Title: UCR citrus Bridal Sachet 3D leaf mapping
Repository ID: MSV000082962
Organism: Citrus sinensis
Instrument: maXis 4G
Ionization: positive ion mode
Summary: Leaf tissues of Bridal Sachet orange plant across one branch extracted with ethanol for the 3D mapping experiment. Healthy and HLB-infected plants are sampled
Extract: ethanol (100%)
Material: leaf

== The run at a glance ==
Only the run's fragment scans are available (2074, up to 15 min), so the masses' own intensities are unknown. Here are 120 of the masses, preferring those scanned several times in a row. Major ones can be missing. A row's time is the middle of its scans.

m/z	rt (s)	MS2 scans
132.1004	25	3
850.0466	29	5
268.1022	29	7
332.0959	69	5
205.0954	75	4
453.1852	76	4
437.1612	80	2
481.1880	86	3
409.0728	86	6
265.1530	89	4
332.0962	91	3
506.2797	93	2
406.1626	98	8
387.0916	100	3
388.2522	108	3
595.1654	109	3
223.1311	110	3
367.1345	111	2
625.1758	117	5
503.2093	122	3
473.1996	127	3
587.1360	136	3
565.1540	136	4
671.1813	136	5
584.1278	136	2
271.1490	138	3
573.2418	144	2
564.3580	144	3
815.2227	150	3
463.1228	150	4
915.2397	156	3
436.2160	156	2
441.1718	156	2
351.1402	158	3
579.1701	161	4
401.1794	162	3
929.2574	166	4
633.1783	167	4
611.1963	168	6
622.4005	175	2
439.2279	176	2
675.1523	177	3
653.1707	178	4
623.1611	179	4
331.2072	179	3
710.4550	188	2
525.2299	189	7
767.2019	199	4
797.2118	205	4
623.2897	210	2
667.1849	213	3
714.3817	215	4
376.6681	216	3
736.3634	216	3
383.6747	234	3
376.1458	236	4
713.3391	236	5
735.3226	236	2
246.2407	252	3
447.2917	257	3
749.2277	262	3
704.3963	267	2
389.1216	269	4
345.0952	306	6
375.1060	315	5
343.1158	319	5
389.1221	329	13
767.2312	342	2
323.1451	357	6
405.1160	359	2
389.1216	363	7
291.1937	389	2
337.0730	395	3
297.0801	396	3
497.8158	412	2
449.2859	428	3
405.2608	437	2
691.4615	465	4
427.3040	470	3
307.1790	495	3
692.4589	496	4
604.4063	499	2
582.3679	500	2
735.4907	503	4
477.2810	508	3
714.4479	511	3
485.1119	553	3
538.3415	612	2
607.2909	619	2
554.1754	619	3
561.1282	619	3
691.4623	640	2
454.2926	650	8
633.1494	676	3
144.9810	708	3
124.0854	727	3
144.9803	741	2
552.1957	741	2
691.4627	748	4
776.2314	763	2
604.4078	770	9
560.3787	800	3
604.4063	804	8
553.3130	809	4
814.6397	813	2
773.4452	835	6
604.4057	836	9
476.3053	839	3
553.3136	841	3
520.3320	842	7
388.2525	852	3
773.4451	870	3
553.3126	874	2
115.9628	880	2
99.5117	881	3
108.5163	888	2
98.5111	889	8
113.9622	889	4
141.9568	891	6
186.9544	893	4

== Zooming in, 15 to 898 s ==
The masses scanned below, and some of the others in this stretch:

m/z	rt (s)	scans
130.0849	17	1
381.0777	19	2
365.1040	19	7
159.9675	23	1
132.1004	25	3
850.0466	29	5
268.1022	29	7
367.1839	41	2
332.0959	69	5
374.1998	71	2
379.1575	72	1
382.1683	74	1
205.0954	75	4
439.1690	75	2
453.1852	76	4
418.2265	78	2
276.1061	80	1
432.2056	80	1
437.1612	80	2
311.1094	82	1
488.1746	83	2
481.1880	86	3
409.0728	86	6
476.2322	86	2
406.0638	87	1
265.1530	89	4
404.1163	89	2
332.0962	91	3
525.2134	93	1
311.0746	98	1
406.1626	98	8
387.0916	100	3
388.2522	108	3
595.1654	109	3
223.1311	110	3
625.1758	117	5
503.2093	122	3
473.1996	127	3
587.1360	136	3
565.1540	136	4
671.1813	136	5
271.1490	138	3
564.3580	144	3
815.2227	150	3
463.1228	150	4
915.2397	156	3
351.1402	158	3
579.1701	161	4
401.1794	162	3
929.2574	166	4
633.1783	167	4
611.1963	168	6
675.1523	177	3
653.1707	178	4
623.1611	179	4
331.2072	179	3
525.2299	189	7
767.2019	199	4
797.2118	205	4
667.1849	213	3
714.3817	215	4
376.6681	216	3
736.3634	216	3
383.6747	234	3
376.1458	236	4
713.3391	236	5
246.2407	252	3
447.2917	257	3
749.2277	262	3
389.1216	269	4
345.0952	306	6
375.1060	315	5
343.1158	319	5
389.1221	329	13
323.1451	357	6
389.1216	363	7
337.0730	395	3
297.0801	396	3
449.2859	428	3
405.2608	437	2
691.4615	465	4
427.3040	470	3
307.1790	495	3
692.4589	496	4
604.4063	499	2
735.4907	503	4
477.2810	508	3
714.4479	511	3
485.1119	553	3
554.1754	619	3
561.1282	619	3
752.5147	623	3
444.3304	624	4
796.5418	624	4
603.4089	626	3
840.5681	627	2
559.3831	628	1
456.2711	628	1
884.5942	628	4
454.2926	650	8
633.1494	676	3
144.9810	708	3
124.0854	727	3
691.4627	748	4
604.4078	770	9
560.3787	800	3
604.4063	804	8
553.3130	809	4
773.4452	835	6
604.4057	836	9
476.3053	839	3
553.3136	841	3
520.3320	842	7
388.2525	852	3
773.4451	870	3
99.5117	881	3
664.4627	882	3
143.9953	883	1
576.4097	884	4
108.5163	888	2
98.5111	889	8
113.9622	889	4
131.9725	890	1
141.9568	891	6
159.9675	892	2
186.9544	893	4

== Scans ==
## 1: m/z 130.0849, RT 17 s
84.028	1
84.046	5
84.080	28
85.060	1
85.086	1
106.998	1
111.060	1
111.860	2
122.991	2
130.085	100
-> Likely formula C6H11NO2 ([M+H]+, ion C6H12NO2+). A better scan would help confirm this. Confidence 0.72.
Candidates for C6H11NO2 [M+H]+, with the chance of each:
  cycloleucine, NC1(C(=O)O)CCCC1, p=8%
  Pipecolic acid, O=C(O)C1CCCCN1, p=4%
  something else, p=88%
Fragment ions:
  84.080 C5H10N+
  130.085 precursor

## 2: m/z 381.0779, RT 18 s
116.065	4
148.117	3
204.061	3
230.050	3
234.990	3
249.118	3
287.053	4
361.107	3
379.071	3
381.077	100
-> Tentative composition C12H22KO11+. Another ion of the same compound would help confirm this.

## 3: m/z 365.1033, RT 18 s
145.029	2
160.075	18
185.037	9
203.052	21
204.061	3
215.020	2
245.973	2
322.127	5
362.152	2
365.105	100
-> Tentative composition C12H22NaO11+.

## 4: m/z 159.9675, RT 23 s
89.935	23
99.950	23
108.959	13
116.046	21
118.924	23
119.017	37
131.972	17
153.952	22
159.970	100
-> Reads as inorganic or metal-containing ion. A better scan would help confirm this. Confidence 0.68.

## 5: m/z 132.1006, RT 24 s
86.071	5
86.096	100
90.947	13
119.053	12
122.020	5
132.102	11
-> Tentative composition C6H14NO2+. Confidence 0.54.
Candidates for C6H13NO2 [M+H]+, with the chance of each:
  Isoleucine, CCC(C)C(N)C(=O)O, p=19%
  something else, p=81%
Fragment ions:
  86.096 C5H12N+
  132.102 precursor

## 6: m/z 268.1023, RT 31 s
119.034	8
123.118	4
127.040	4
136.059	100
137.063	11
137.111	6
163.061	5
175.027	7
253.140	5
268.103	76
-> [M+H]+ of C10H13N5O4, probably Adenosine, Nc1ncnc2c1ncn2C1OC(CO)C(O)C1O. Confidence 0.74.
Candidates for C10H13N5O4 [M+H]+, with the chance of each:
  Adenosine, Nc1ncnc2c1ncn2C1OC(CO)C(O)C1O, p=74%
  something else, p=26%
Fragment ions:
  127.040 C6H7O3+
  136.059 C4H10NO4+
  163.061 C7H7N4O+
  268.103 precursor

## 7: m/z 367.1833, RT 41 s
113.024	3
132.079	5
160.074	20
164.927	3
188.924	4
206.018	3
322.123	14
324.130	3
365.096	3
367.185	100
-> Likely formula C18H26N2O6 ([M+H]+, ion C18H27N2O6+). A better scan would help confirm this. Confidence 0.91.
Candidates for C18H26N2O6 [M+H]+, with the chance of each:
  CN(C)CCc1c[nH]c2ccc(OC3OC(CO)C(O)C(O)C3O)cc12, p=48%
  CN(C)CCc1c[nH]c2cc(OC3OC(CO)C(O)C(O)C3O)ccc12, p=17%
  something else, p=35%
Fragment ions:
  113.024 C5H5O3+
  132.079 C9H10N+
  160.074 C10H10NO+
  367.185 precursor

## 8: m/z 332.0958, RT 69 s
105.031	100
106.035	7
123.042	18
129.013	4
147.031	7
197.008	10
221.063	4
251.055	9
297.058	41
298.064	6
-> Composition C13H18NO9+; not identified further. A better scan would help confirm this. Some main peaks are unassigned, so the spectrum may be mixed.

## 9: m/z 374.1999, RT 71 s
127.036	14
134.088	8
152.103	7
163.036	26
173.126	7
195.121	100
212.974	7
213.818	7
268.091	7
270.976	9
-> Tentatively OCCOCCOCCOCCOC1OC(CO)C(O)C(O)C1O or a related isomer (C14H28O10, [M+NH4]+). Confidence 0.59. Likely class: Organooxygen compounds. A better scan would help confirm this.
Fragment ions:
  195.121 C8H19O5+

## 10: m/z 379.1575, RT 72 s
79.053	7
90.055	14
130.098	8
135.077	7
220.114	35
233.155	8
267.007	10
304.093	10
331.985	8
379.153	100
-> Elutes with scan 9, and the two masses fit one molecule, C14H28O10, as [M+NH4]+ there and [M+Na]+ here. So this ion is probably C14H28NaO10+.

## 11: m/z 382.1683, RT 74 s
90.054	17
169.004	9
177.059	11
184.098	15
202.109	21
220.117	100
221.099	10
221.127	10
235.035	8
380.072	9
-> Tentatively CC(C)(COC1OC(CO)C(O)C(O)C1O)C(O)C(=O)NCCC(=O)O or a related isomer (C15H27NO10, [M+H]+). Confidence 0.52. Likely class: Fatty Acyls. A better scan would help confirm this.
Candidates for C15H27NO10 [M+H]+, with the chance of each:
  CC(C)(COC1OC(CO)C(O)C(O)C1O)C(O)C(=O)NCCC(=O)O, p=21%
  something else, p=79%
Fragment ions:
  90.054 C3H8NO2+
  220.117 C9H18NO5+
  221.099 C9H17O6+

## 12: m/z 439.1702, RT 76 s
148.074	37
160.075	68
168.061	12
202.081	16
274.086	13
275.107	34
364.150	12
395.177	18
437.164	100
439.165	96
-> Likely formula C20H26N2O9 ([M+H]+, ion C20H27N2O9+). A better scan would help confirm this. Confidence 0.93.
Candidates for C20H26N2O9 [M+H]+, with the chance of each:
  CNCCc1c[nH]c2ccc(OC3OC(COC(=O)CC(=O)O)C(O)C(O)C3O)cc12 (in silico), p=16%
  something else, p=84%
Fragment ions:
  148.074 C9H10NO+
  160.075 C10H10NO+
  274.086 C18H12NO2+
  395.177 C19H27N2O7+
  439.165 precursor

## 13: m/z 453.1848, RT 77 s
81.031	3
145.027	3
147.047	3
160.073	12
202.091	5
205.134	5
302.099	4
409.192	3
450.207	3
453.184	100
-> Likely formula C21H28N2O9 ([M+H]+, ion C21H29N2O9+). A better scan would help confirm this. Confidence 0.91.
Fragment ions:
  145.027 C9H5O2+
  205.134 C12H17N2O+
  302.099 C16H16NO5+
  409.192 C20H29N2O7+
  453.184 precursor

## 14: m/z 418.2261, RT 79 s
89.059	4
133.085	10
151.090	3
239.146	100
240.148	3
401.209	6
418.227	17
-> Likely formula C16H32O11 ([M+NH4]+, ion C16H36NO11+). Confidence 0.93. Likely class: Organooxygen compounds. A better scan would help confirm this.
Candidates for C16H32O11 [M+NH4]+, with the chance of each:
  OCCOCCOCCOCCOCCOC1OC(CO)C(O)C(O)C1O (in silico), p=18%
  something else, p=82%
Fragment ions:
  89.059 C4H9O2+
  133.085 C6H13O3+
  239.146 C10H23O6+
  418.227 precursor

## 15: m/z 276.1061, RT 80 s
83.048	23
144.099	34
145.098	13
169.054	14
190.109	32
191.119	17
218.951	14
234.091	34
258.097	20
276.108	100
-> Tentative composition C11H18NO7+. A better scan would help confirm this.

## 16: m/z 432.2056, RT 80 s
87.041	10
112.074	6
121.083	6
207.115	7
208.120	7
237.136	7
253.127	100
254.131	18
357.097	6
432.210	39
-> Likely formula C16H30O12 ([M+NH4]+, ion C16H34NO12+). A better scan would help confirm this. Confidence 0.83.
Fragment ions:
  253.127 C10H21O7+
  432.210 precursor

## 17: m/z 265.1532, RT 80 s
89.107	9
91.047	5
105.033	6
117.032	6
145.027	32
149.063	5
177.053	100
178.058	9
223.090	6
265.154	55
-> Tentatively Feruloylputrescine, COc1cc(C=CC(=O)NCCCCN)ccc1O (C14H20N2O3, [M+H]+). Confidence 0.56. Likely class: Cinnamic acids and derivatives. A better scan would help confirm this.
Candidates for C14H20N2O3 [M+H]+, with the chance of each:
  Feruloylputrescine, COc1cc(C=CC(=O)NCCCCN)ccc1O, p=56%
  COc1ccc(C=CC(=O)NCCCCN)cc1O, p=6%
  something else, p=38%
Fragment ions:
  89.107 C4H13N2+
  105.033 C7H5O+
  117.032 C8H5O+
  145.027 C9H5O2+
  177.053 C10H9O3+
  265.154 precursor

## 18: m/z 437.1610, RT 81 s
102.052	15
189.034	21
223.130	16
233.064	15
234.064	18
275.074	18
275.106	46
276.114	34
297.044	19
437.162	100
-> Comes out with scan 16, and together they fit one molecule, C16H30O12, as [M+NH4]+ there and [M+Na]+ here. The ion is then C16H30NaO12+.

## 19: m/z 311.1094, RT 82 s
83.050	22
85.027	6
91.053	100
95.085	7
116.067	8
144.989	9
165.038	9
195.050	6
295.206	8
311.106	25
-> Unknown.

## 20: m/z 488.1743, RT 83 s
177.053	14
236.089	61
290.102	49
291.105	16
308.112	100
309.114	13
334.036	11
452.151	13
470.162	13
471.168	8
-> Tentative composition C21H30NO12+. Confidence 0.57.
Fragment ions:
  177.053 C10H9O3+
  236.089 C12H14NO4+
  290.102 C15H16NO5+
  308.112 C15H18NO6+
  334.036 C11H12NO11+
  452.151 C21H26NO10+
  470.162 C21H28NO11+

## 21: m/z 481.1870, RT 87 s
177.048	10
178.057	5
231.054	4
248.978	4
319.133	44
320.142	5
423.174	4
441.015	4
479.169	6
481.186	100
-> Tentative composition C18H34NaO13+. Another ion of the same compound would help confirm this. Confidence 0.69.
Fragment ions:
  319.133 C12H24NaO8+
  481.186 precursor

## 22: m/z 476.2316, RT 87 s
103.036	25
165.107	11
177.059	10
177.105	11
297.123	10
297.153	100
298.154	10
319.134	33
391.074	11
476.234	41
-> Tentative composition C18H38NO13+. A better scan would help confirm this.

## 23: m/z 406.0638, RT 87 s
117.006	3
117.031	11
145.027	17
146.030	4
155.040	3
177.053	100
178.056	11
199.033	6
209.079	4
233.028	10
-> Candidate ion formulas, none certain: C14H17ClN3O9+ 0.12.

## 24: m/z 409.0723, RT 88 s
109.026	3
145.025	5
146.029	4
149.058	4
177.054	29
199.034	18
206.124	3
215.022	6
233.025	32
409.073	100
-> [M+Na]+ of C16H18O11, probably O-Feruloylgalactaric acid, COc1cc(C=CC(=O)OC(C(=O)O)C(O)C(O)C(O)C(=O)O)ccc1O. Confidence 0.80. Likely class: Organooxygen compounds. A better scan would help confirm this.
Candidates for C16H18O11 [M+Na]+, with the chance of each:
  O-Feruloylgalactaric acid, COc1cc(C=CC(=O)OC(C(=O)O)C(O)C(O)C(O)C(=O)O)ccc1O, p=80%
  something else, p=20%
Fragment ions:
  145.025 C7H6NaO2+
  149.058 C9H9O2+ (piece *C=Cc1ccc(O)c(OC)c1)
  177.054 C10H9O3+ feruloyl acylium
  409.073 precursor

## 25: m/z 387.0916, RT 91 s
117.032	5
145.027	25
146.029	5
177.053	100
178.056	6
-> Tentatively O-Feruloylgalactaric acid, COc1cc(C=CC(=O)OC(C(=O)O)C(O)C(O)C(O)C(=O)O)ccc1O (C16H18O11, [M+H]+). Confidence 0.50.
Candidates for C16H18O11 [M+H]+, with the chance of each:
  O-Feruloylgalactaric acid, COc1cc(C=CC(=O)OC(C(=O)O)C(O)C(O)C(O)C(=O)O)ccc1O, p=50%
  something else, p=50%
Fragment ions:
  117.032 C8H5O+
  145.027 C9H5O2+
  177.053 C10H9O3+

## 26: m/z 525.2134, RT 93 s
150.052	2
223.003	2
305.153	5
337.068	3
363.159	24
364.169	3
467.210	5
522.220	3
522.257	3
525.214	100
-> Tentative composition C20H38NaO14+. Another ion of the same compound would help confirm this. Confidence 0.73.
Fragment ions:
  305.153 C12H26NaO7+
  363.159 C14H28NaO9+
  525.214 precursor

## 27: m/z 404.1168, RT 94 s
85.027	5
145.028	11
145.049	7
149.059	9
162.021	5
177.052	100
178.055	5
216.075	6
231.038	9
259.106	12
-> Elutes with scan 24, and together they fit one molecule, C16H18O11, as [M+Na]+ there and [M+NH4]+ here. So this ion is probably C16H22NO11+.

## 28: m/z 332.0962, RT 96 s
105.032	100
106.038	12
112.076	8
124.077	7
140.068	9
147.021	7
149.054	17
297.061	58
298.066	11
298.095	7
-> Likely formula C13H14O9 ([M+NH4]+, ion C13H18NO9+). A better scan would help confirm this. Confidence 0.93.
Candidates for C13H14O9 [M+NH4]+, with the chance of each:
  2-benzoyloxy-3,4,5-trihydroxyhexanedioic acid, O=C(OC(C(=O)O)C(O)C(O)C(O)C(=O)O)c1ccccc1, p=45%
  O=C(OC(C(O)C(=O)O)C(O)C(O)C(=O)O)c1ccccc1 (in silico), p=4%
  something else, p=51%
Fragment ions:
  105.032 C7H5O+
  297.061 C13H13O8+

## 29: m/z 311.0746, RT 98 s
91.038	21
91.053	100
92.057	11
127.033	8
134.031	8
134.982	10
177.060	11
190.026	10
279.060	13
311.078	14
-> Likely formula C14H14O8 ([M+H]+, ion C14H15O8+). A better scan would help confirm this. Confidence 0.79.
Fragment ions:
  91.038 C3H7O3+
  91.053 C7H7+
  311.078 precursor

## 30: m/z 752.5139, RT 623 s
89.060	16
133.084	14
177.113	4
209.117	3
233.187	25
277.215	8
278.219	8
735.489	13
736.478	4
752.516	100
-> Likely formula C38H70O13 ([M+NH4]+, ion C38H74NO13+). A better scan would help confirm this. Confidence 0.92.
Candidates for C38H70O13 [M+NH4]+, with the chance of each:
  CC(C)(C)CC(C)(C)c1ccc(OCCOCCOCCOCCOCCOCCOCCOCCOCCOCCOCCOCCO)cc1, p=25%
  CCCCCCCCc1ccc(OCCOCCOCCOCCOCCOCCOCCOCCOCCOCCOCCOCCO)cc1, p=15%
  something else, p=60%
Fragment ions:
  89.060 C4H9O2+
  177.113 C8H17O4+
  209.117 C12H17O3+
  233.187 C16H25O+
  277.215 C18H29O2+
  735.489 C38H71O13+
  736.478 C37H70NO13+
  752.516 precursor

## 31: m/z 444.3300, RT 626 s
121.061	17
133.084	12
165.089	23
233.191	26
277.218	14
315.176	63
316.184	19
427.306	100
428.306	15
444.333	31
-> [M+NH4]+ of C24H42O6, probably CC(C)(C)CC(C)(C)c1ccc(OCCOCCOCCOCCOCCO)cc1. Confidence 0.72. Likely class: Benzene and substituted derivatives. A better scan would help confirm this.
Candidates for C24H42O6 [M+NH4]+, with the chance of each:
  CC(C)(C)CC(C)(C)c1ccc(OCCOCCOCCOCCOCCO)cc1, p=72%
  something else, p=28%
Fragment ions:
  165.089 C10H13O2+
  233.191 C16H25O+ (piece *CCOc1ccc(C(C)(C)CC(C)(C)C)cc1)
  315.176 C16H27O6+ (piece *c1ccc(OCCOCCOCCOCCOCCO)cc1)
  427.306 C24H43O6+
  444.333 precursor

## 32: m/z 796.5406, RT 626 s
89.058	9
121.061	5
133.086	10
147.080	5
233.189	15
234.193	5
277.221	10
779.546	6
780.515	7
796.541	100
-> Tentative composition C40H78NO14+. A better scan would help confirm this. Confidence 0.82.
Candidates for C40H74O14 [M+NH4]+, with the chance of each:
  Triton X-100.13, CC(C)(C)CC(C)(C)c1ccc(OCCOCCOCCOCCOCCOCCOCCOCCOCCOCCOCCOCCOCCO)cc1, p=11%
  CCCCCCCCc1ccc(OCCOCCOCCOCCOCCOCCOCCOCCOCCOCCOCCOCCOCCO)cc1, p=8%
  something else, p=81%
Fragment ions:
  133.086 C6H13O3+
  147.080 C10H11O+
  233.189 C16H25O+
  796.541 precursor

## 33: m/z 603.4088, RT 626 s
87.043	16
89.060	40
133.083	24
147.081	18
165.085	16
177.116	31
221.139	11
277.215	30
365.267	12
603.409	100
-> Tentative composition C32H59O10+.

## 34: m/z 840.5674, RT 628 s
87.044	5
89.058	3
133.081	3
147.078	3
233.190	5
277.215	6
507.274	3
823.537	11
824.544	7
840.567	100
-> Tentatively CCCCCCCCc1ccc(OCCOCCOCCOCCOCCOCCOCCOCCOCCOCCOCCOCCOCCOCCO)cc1 (C42H78O15, [M+NH4]+). A better scan would help confirm this. Confidence 0.62.
Candidates for C42H78O15 [M+NH4]+, with the chance of each:
  CCCCCCCCc1ccc(OCCOCCOCCOCCOCCOCCOCCOCCOCCOCCOCCOCCOCCOCCO)cc1, p=62%
  something else, p=38%
Fragment ions:
  87.044 C4H7O2+
  89.058 C4H9O2+
  233.190 C16H25O+
  277.215 C18H29O2+
  507.274 C24H43O11+
  823.537 C42H79O15+
  840.567 precursor

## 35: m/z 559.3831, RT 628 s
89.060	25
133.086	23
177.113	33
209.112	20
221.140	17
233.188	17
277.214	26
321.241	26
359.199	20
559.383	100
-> Tentative composition C30H55O9+.

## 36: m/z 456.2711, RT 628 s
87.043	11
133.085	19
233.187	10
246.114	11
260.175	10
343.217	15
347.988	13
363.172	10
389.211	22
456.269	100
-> By mass alone: 87.043 C4H7O2+.

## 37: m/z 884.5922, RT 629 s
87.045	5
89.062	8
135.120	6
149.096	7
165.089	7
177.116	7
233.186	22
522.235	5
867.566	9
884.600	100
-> Mass differences fit NH3 to 867.566. By mass alone: 87.045 C4H7O2+.

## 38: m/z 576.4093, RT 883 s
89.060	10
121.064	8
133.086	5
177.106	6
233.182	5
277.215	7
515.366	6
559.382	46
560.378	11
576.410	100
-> Composition C30H58NO9+; not identified further. Confidence 0.98. Likely class: Benzene and substituted derivatives. A better scan would help confirm this.
Fragment ions:
  89.060 C4H9O2+
  121.064 C8H9O+
  133.086 C6H13O3+
  277.215 C18H29O2+
  559.382 C30H55O9+
  560.378 C29H54NO9+
  576.410 precursor

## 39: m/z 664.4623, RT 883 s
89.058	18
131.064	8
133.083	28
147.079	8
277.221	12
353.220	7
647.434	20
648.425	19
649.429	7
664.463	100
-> Tentative composition C34H66NO11+.

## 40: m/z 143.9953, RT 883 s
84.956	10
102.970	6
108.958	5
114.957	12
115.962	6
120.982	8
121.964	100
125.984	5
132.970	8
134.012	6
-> Reads as inorganic or metal-containing ion. A better scan would help confirm this. Confidence 0.76.

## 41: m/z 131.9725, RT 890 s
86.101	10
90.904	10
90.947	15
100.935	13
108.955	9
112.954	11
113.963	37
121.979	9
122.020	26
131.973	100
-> Probably not a sample metabolite as such: iron adduct ion, FeC2H6NO2+. A better scan would help confirm this. Confidence 0.95.

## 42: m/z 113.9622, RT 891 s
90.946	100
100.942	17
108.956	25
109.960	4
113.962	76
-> Reads as inorganic or metal-containing ion. A better scan would help confirm this. Confidence 0.74.

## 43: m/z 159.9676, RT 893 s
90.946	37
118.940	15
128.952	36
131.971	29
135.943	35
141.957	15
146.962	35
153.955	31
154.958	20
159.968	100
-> Reads as inorganic or metal-containing ion. Confidence 0.80.

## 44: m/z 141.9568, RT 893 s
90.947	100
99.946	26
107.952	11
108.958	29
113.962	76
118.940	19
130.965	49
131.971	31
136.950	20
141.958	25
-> Reads as inorganic or metal-containing ion. Confidence 0.80.

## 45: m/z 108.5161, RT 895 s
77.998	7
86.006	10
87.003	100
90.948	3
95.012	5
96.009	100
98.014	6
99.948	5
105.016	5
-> Reads as inorganic or metal-containing ion. A better scan would help confirm this. Confidence 0.73.

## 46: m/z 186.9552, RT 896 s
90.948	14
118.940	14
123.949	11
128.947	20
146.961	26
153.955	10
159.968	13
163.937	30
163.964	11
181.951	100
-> Reads as inorganic or metal-containing ion. Confidence 0.80.

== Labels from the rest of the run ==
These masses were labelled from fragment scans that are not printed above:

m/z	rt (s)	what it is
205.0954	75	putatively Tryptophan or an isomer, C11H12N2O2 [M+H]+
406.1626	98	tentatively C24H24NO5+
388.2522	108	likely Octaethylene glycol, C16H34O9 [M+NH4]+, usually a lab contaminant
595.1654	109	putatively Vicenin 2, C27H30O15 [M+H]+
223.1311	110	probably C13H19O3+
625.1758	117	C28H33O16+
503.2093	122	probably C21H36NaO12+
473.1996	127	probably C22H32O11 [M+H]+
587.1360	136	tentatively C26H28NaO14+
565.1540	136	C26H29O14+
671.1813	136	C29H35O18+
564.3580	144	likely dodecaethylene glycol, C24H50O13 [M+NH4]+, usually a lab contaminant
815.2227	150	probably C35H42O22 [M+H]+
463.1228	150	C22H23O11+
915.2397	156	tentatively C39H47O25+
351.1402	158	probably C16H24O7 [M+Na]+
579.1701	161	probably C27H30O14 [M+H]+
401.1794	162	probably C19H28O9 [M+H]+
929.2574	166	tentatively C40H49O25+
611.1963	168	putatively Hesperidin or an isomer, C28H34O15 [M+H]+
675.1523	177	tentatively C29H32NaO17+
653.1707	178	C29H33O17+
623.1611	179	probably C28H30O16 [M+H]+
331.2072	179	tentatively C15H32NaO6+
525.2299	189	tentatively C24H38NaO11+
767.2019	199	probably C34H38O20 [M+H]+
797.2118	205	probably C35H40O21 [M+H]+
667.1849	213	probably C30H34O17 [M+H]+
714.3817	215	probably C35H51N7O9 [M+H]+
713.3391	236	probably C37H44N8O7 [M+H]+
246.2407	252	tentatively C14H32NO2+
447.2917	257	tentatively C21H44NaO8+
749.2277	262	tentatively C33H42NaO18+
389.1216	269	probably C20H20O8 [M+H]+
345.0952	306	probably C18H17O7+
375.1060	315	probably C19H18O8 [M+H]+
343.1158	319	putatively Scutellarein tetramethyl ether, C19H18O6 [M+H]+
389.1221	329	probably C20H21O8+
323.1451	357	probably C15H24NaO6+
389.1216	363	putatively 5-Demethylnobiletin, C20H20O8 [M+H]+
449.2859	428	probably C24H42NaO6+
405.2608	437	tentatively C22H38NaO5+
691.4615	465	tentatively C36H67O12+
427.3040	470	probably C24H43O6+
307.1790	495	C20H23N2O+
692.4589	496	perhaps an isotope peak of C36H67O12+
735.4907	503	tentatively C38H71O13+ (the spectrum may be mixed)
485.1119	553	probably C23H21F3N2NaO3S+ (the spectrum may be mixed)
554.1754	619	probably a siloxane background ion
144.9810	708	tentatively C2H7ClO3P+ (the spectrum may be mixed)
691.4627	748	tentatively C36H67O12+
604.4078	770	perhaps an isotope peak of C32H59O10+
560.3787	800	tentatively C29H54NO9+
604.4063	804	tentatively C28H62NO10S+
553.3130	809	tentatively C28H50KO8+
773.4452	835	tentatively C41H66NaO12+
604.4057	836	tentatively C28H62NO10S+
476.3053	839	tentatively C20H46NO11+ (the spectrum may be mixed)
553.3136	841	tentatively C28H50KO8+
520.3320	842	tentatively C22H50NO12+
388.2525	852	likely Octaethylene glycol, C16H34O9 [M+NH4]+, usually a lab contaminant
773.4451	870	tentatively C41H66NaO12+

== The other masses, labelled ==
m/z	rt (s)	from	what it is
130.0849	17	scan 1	probably C6H11NO2 [M+H]+
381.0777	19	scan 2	tentatively C12H22KO11+
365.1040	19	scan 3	tentatively C12H22NaO11+
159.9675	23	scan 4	probably an inorganic or metal-containing ion
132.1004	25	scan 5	tentatively C6H14NO2+
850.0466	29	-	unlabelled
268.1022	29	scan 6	likely Adenosine, C10H13N5O4 [M+H]+
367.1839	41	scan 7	probably C18H26N2O6 [M+H]+
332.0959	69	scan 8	probably C13H18NO9+ (the spectrum may be mixed)
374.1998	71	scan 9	tentatively OCCOCCOCCOCCOC1OC(CO)C(O)C(O)C1O or an isomer, C14H28O10 [M+NH4]+, usually a lab contaminant
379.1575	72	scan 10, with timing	probably [M+Na]+ of the molecule that gives 374.1998 (tentatively OCCOCCOCCOCCOC1OC(CO)C(O)C(O)C1O or an isomer), usually a lab contaminant
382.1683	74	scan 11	tentatively CC(C)(COC1OC(CO)C(O)C(O)C1O)C(O)C(=O)NCCC(=O)O or an isomer, C15H27NO10 [M+H]+
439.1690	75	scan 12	probably C20H26N2O9 [M+H]+
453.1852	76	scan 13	probably C21H28N2O9 [M+H]+
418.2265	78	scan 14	probably C16H32O11 [M+NH4]+, in a PEG-type series, so probably a contaminant
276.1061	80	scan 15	tentatively C11H18NO7+
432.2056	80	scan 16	probably C16H30O12 [M+NH4]+
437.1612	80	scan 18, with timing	probably [M+Na]+ of the molecule that gives 432.2056 (C16H30O12)
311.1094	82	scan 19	unlabelled
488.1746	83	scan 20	tentatively C21H30NO12+
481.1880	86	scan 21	tentatively C18H34NaO13+
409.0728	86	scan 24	likely O-Feruloylgalactaric acid, C16H18O11 [M+Na]+
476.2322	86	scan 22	tentatively C18H38NO13+
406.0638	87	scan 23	unlabelled
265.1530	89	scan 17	tentatively Feruloylputrescine, C14H20N2O3 [M+H]+
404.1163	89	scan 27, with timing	probably [M+NH4]+ of the molecule that gives 409.0728 (likely O-Feruloylgalactaric acid)
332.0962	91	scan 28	probably C13H14O9 [M+NH4]+
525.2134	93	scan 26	tentatively C20H38NaO14+
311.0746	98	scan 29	probably C14H14O8 [M+H]+
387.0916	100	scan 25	tentatively O-Feruloylgalactaric acid, C16H18O11 [M+H]+
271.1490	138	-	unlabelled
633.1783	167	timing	probably [M+Na]+ of the molecule that gives 611.1963 (putatively Hesperidin or an isomer)
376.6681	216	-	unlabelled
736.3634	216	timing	probably [M+Na]+ of the molecule that gives 714.3817 (C35H51N7O9)
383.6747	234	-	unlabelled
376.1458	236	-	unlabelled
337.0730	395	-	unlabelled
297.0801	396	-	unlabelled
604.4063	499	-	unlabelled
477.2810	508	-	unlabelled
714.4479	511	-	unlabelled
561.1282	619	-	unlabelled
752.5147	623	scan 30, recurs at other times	probably C38H70O13 [M+NH4]+ (perhaps background, or a peak's tail)
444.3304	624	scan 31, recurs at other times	likely CC(C)(C)CC(C)(C)c1ccc(OCCOCCOCCOCCOCCO)cc1, C24H42O6 [M+NH4]+, usually a lab contaminant (perhaps background, or a peak's tail)
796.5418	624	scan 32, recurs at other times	tentatively C40H78NO14+ (perhaps background, or a peak's tail)
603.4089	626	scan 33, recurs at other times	tentatively C32H59O10+ (perhaps background, or a peak's tail)
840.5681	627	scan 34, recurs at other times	tentatively CCCCCCCCc1ccc(OCCOCCOCCOCCOCCOCCOCCOCCOCCOCCOCCOCCOCCOCCO)cc1, C42H78O15 [M+NH4]+, usually a lab contaminant (perhaps background, or a peak's tail)
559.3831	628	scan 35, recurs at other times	tentatively C30H55O9+ (perhaps background, or a peak's tail)
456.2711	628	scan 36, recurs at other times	unlabelled (perhaps background, or a peak's tail)
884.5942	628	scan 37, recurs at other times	unlabelled (perhaps background, or a peak's tail)
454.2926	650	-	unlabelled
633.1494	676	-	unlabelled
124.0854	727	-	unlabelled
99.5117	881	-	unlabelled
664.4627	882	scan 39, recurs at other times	tentatively C34H66NO11+ (perhaps background, or a peak's tail)
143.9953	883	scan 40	probably an inorganic or metal-containing ion
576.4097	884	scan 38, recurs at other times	probably C30H58NO9+ (perhaps background, or a peak's tail)
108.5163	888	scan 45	probably an inorganic or metal-containing ion
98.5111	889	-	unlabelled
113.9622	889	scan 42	probably an inorganic or metal-containing ion
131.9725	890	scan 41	probably an iron adduct ion
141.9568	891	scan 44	probably an inorganic or metal-containing ion
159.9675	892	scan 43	probably an inorganic or metal-containing ion
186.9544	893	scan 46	probably an inorganic or metal-containing ion

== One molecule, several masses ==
- At 71 s, 2 masses probably come from one molecule, tentatively OCCOCCOCCOCCOC1OC(CO)C(O)C(O)C1O or an isomer (C14H28O10), usually a lab contaminant: 374.1998 [M+NH4]+ and 379.1575 [M+Na]+.
- At 80 s, 2 masses probably come from one molecule, C16H30O12: 432.2056 [M+NH4]+ and 437.1612 [M+Na]+.
- At 86 s, 2 masses probably come from one molecule, likely O-Feruloylgalactaric acid (C16H18O11): 409.0728 [M+Na]+ and 404.1163 [M+NH4]+.
- At 168 s, 2 masses probably come from one molecule, putatively Hesperidin or an isomer (C28H34O15): 611.1963 [M+H]+ and 633.1783 [M+Na]+.
- At 215 s, 2 masses probably come from one molecule, C35H51N7O9: 714.3817 [M+H]+ and 736.3634 [M+Na]+.